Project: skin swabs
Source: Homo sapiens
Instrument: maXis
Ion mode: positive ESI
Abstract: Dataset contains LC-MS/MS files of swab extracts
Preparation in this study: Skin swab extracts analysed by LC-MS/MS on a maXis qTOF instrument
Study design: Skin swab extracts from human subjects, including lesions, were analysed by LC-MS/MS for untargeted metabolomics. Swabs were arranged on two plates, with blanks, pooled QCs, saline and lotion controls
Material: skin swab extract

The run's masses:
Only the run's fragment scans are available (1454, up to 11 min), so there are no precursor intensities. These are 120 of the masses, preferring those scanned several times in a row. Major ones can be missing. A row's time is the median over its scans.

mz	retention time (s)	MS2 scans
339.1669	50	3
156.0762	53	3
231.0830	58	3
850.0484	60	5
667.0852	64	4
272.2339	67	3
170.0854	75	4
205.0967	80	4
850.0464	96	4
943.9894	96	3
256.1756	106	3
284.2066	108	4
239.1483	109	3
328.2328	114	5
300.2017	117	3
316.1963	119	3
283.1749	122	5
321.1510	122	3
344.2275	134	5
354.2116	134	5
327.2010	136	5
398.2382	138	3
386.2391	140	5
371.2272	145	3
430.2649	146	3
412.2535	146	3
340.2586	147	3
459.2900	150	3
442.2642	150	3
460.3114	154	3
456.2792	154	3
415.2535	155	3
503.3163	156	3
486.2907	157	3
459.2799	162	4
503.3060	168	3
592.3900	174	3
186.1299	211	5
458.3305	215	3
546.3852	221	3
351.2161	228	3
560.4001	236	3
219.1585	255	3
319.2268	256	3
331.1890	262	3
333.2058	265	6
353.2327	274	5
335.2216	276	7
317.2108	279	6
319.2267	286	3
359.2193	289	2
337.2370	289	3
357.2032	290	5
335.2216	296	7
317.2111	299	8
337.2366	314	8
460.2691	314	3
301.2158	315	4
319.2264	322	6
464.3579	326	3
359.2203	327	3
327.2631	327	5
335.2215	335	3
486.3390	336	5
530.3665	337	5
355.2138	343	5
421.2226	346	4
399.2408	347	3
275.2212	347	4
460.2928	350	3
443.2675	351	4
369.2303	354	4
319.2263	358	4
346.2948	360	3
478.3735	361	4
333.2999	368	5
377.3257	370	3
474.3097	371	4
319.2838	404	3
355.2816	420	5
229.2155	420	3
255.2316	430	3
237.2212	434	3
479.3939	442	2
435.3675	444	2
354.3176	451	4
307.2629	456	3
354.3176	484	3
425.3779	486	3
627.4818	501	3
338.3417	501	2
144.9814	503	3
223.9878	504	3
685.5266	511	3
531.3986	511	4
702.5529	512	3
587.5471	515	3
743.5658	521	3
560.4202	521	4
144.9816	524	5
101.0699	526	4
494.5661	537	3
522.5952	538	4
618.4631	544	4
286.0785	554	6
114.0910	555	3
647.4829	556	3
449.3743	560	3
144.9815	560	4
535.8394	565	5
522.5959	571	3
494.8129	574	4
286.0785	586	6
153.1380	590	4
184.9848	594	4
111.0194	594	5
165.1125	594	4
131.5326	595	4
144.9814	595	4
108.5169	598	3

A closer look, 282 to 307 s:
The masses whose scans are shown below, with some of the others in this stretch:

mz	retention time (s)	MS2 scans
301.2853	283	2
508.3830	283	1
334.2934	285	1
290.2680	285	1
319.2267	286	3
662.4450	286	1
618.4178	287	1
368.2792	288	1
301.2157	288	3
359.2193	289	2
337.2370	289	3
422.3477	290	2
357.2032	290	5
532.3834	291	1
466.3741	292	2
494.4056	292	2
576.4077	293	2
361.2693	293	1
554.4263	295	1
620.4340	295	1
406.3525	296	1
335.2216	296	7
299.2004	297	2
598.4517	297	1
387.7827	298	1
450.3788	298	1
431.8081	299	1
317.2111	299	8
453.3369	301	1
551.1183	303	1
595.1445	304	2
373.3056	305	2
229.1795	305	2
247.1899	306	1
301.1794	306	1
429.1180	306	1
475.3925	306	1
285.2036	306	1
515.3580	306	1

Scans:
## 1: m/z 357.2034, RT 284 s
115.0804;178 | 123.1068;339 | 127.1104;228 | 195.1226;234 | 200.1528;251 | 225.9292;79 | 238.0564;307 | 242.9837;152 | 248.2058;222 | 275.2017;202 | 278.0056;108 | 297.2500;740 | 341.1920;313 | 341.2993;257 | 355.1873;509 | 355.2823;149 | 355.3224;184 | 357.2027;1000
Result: Ion formula C20H30NaO4+; adduct and structure open. Another ion of the same compound would help confirm this. Much of the strong signal is not assigned to this ion.

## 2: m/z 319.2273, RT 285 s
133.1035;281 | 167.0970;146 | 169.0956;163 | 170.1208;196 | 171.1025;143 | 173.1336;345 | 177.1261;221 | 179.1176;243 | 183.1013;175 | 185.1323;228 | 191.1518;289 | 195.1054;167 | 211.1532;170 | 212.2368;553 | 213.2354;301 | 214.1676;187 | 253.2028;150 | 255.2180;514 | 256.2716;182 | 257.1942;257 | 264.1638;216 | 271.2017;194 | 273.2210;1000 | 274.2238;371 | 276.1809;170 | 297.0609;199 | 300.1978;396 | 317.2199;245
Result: Ion formula C20H31O3+; adduct and structure open. Much of the strong signal is not assigned to this ion.

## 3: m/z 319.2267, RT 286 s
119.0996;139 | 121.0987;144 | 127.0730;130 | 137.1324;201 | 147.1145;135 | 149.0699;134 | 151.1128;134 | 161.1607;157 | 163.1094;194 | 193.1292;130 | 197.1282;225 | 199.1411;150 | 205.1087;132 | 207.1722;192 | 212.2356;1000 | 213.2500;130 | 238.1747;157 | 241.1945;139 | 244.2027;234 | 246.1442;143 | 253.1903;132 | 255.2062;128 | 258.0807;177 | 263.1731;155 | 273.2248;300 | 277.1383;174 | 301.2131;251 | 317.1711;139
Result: Tentative composition C20H31O3+.

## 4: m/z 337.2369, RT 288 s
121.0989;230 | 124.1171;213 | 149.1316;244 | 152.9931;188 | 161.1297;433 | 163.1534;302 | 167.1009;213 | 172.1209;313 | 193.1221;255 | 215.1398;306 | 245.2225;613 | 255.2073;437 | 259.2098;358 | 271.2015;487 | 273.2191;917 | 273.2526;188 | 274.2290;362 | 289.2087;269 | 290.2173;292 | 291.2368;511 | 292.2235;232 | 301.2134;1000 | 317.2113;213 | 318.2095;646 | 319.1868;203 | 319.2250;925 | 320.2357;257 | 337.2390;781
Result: Ion formula C20H33O4+; adduct and structure open. Much of the strong signal is not assigned to this ion.

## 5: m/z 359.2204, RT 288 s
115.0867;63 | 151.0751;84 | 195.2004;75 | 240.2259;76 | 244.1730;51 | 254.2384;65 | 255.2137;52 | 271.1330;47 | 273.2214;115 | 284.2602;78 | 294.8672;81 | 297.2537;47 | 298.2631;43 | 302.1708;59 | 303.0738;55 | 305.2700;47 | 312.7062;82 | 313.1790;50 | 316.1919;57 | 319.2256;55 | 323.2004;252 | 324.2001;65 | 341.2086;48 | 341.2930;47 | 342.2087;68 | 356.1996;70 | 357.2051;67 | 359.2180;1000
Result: Ion formula C20H32NaO4+; adduct and structure open. Another ion of the same compound would help confirm this.

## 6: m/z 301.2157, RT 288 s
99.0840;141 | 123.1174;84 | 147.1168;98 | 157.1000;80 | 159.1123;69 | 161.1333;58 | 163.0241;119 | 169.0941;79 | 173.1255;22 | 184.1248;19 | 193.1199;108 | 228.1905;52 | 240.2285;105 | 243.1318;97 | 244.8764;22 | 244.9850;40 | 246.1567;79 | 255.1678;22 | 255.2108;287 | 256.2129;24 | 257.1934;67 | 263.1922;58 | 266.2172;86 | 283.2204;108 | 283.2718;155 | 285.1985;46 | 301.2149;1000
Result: Likely formula C20H28O2 ([M+H]+, ion C20H29O2+).

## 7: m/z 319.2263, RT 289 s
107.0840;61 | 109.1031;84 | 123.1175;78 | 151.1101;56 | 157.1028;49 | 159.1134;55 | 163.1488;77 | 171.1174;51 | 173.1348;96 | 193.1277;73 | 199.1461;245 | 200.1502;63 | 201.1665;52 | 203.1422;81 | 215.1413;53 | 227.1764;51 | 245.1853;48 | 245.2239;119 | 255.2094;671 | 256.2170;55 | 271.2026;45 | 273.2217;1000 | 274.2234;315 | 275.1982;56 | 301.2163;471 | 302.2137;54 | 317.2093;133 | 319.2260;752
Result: Ion formula C20H31O3+; adduct and structure open.
Peak formulas, by exact mass:
107.0840: C8H11+
123.1175: C9H15+ (loss of C11H16O3)
151.1101: C10H15O+ (loss of C10H16O2)
157.1028: C12H13+ (loss of C8H18O3)
163.1488: C12H19+ (loss of C8H12O3)
171.1174: C13H15+ (loss of C7H16O3)
199.1461: C15H19+ (loss of C5H12O3)
203.1422: C14H19O+ (loss of C6H12O2)
215.1413: C15H19O+ (loss of C5H12O2)
227.1764: C17H23+ (loss of C3H8O3)
245.2239: C18H29+ (loss of C2H2O3)
255.2094: C19H27+ (loss of CH2O2 + H2O)
271.2026: C19H27O+ (loss of CH4O2)
273.2217: C19H29O+ (loss of CH2O2)
275.1982: C18H27O2+ (loss of C2H4O)
301.2163: C20H29O2+ (loss of H2O)
319.2260: C20H31O3+ precursor

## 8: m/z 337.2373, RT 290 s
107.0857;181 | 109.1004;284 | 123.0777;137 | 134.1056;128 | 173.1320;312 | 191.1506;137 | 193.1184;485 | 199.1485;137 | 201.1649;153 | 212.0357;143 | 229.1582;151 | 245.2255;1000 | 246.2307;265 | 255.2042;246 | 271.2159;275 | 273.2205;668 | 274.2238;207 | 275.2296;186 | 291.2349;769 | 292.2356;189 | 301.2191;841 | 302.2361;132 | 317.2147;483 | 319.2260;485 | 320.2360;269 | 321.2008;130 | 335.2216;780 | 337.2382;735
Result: Ion formula C20H33O4+; adduct and structure open.

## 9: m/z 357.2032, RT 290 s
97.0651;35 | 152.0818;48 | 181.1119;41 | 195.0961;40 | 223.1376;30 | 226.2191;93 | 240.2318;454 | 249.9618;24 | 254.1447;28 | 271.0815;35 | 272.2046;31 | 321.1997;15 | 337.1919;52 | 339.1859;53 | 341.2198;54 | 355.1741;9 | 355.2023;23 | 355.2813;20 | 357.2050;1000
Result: Tentative composition C20H30NaO4+. Another ion of the same compound would help confirm this.

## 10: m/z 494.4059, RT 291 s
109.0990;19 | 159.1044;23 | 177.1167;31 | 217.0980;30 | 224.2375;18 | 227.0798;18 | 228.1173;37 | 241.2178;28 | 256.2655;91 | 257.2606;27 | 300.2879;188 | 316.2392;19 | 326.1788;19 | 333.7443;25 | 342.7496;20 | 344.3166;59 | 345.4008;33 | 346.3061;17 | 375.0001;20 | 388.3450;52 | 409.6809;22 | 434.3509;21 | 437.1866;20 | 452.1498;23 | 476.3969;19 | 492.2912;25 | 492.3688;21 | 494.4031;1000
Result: Likely formula C26H55NO7 ([M+H]+, ion C26H56NO7+). This scan alone may not settle the call.
Peak formulas, by exact mass:
224.2375: C15H30N+
241.2178: C15H29O2+
256.2655: C16H34NO+
300.2879: C18H38NO2+ (loss of C8H18O5)
344.3166: C20H42NO3+ (loss of C6H14O4)
388.3450: C22H46NO4+ (loss of C4H10O3)
434.3509: C23H48NO6+ (loss of C3H8O)
476.3969: C26H54NO6+ (loss of H2O)
494.4031: C26H56NO7+ precursor
Possible structures for C26H55NO7 [M+H]+ (probability):
CCCCCCCCCCCCN(CCOCCOCCO)CCOCCOCCOCCO (in silico), p=0.12
none of these, p=0.88

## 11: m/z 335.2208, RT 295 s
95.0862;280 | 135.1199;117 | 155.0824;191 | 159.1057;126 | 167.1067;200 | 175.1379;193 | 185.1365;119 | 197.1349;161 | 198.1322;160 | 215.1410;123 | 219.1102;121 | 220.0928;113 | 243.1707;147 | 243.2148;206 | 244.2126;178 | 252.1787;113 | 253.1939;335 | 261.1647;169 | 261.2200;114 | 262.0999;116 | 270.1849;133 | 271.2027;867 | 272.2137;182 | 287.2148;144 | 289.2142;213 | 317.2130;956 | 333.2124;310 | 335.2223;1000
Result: Likely formula C20H30O4 ([M+H]+, ion C20H31O4+).

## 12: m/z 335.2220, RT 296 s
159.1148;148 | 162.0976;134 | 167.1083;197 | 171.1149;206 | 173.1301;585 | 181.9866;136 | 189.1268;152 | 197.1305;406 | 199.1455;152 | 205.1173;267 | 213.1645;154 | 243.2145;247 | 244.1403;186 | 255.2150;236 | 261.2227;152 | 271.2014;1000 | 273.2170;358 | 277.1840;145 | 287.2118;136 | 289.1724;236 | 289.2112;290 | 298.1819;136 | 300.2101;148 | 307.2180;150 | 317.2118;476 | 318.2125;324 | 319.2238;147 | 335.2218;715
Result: Tentative composition C20H31O4+. Much of the strong signal is not assigned to this ion.

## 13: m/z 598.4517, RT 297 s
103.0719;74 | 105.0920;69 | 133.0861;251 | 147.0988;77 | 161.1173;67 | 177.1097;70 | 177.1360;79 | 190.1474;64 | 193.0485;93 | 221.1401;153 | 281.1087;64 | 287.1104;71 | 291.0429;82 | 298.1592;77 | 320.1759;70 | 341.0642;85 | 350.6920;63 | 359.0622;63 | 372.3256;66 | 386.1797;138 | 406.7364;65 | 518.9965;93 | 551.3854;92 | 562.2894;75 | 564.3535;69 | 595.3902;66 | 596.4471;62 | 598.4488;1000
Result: Fragments with one fitting formula: 105.0920 C5H13O2+.

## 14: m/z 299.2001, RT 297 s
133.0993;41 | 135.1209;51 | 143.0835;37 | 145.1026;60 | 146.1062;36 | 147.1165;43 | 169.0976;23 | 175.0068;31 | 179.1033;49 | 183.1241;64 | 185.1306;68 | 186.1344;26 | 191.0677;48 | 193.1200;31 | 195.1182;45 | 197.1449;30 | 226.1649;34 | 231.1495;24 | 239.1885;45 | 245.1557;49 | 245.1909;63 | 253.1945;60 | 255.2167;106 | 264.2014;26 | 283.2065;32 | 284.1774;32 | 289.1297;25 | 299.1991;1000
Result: Tentative composition C20H27O2+.

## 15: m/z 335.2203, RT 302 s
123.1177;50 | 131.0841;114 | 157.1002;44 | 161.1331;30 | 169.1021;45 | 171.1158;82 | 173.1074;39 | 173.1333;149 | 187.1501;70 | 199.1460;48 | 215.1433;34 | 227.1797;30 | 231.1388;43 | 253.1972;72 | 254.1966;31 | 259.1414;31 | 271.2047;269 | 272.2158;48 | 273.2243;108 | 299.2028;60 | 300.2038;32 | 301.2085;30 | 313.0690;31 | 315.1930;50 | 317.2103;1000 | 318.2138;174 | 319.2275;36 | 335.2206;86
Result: Ion formula C20H31O4+; adduct and structure open.
Peak formulas, by exact mass:
123.1177: C9H15+
131.0841: C10H11+
157.1002: C12H13+ (loss of C8H18O4)
169.1021: C13H13+
171.1158: C13H15+ (loss of C7H16O4)
173.1333: C13H17+ (loss of C7H14O4)
187.1501: C14H19+ (loss of C6H12O4)
199.1460: C15H19+ (loss of C5H12O4)
231.1388: C15H19O2+ (loss of C5H12O2)
253.1972: C19H25+
271.2047: C19H27O+ (loss of CH2O2 + H2O)
299.2028: C20H27O2+ (loss of 2 H2O)
317.2103: C20H29O3+ (loss of H2O)
335.2206: C20H31O4+ precursor

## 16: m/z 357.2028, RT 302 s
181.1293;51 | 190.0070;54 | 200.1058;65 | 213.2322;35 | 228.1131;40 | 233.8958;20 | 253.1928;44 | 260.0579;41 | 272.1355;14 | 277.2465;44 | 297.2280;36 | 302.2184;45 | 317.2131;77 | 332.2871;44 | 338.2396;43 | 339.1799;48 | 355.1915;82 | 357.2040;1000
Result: Ion formula C20H30NaO4+; adduct and structure open. Another ion of the same compound would help confirm this.

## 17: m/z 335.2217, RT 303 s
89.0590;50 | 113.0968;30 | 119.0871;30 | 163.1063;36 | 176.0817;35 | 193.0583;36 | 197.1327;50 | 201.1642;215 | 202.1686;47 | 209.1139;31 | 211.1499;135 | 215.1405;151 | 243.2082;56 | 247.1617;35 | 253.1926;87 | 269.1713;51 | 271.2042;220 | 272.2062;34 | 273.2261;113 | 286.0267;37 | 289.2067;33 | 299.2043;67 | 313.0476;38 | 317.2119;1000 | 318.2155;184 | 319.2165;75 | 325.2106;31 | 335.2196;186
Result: Likely formula C20H30O4 ([M+H]+, ion C20H31O4+).
Peak formulas, by exact mass:
201.1642: C15H21+ (loss of C5H10O4)
215.1405: C15H19O+ (loss of C5H12O3)
243.2082: C18H27+ (loss of C2H4O4)
253.1926: C19H25+
269.1713: C15H25O4+ (loss of C5H6)
271.2042: C19H27O+ (loss of CH2O2 + H2O)
317.2119: C20H29O3+ (loss of H2O)
335.2196: C20H31O4+ precursor

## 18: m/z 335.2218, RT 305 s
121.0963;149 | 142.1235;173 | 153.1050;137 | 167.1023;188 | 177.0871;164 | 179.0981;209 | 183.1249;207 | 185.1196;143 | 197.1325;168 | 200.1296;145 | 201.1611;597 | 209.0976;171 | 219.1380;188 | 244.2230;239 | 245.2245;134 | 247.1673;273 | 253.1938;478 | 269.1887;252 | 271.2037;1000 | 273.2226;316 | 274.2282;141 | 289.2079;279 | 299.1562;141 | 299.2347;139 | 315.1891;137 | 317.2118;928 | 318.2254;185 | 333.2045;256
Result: Likely formula C20H30O4 ([M+H]+, ion C20H31O4+).
Peak formulas, by exact mass:
201.1611: C15H21+ (loss of C5H10O4)
219.1380: C14H19O2+ (loss of C6H12O2)
245.2245: C18H29+ (loss of C2H2O4)
247.1673: C16H23O2+ (loss of C4H8O2)
253.1938: C19H25+
269.1887: C19H25O+
271.2037: C19H27O+ (loss of CH2O2 + H2O)
273.2226: C19H29O+ (loss of CH2O3)
317.2118: C20H29O3+ (loss of H2O)

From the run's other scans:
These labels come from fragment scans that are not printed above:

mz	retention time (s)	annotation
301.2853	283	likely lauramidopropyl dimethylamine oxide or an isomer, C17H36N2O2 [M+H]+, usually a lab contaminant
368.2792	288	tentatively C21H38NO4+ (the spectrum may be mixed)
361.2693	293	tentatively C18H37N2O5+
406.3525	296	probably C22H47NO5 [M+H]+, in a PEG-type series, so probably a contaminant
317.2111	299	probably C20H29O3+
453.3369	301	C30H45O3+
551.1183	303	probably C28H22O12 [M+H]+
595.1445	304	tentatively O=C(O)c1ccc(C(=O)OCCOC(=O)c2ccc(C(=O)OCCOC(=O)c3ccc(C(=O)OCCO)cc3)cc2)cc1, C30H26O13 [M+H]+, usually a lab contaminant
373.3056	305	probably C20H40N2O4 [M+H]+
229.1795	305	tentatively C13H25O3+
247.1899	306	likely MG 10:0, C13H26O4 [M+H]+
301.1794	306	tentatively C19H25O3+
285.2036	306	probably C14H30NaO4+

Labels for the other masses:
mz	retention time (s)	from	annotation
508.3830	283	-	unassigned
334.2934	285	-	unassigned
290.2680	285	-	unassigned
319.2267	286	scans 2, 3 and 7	probably C20H31O3+ (the spectrum may be mixed)
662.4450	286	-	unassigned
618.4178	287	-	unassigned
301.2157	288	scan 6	probably C20H28O2 [M+H]+
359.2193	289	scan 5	probably C20H32NaO4+
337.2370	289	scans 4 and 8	probably C20H33O4+ (the spectrum may be mixed)
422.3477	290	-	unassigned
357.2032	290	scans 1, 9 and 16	probably C20H30NaO4+ (the spectrum may be mixed)
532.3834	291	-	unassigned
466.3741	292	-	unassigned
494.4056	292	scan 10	probably C26H55NO7 [M+H]+, in a PEG-type series, so probably a contaminant
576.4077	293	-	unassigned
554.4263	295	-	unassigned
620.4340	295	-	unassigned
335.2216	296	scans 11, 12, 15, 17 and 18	probably C20H30O4 [M+H]+
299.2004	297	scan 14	tentatively C20H27O2+
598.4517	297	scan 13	unassigned
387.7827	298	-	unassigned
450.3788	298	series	likely an ethoxylated polymer, in a series 44.026 Da apart in neutral mass
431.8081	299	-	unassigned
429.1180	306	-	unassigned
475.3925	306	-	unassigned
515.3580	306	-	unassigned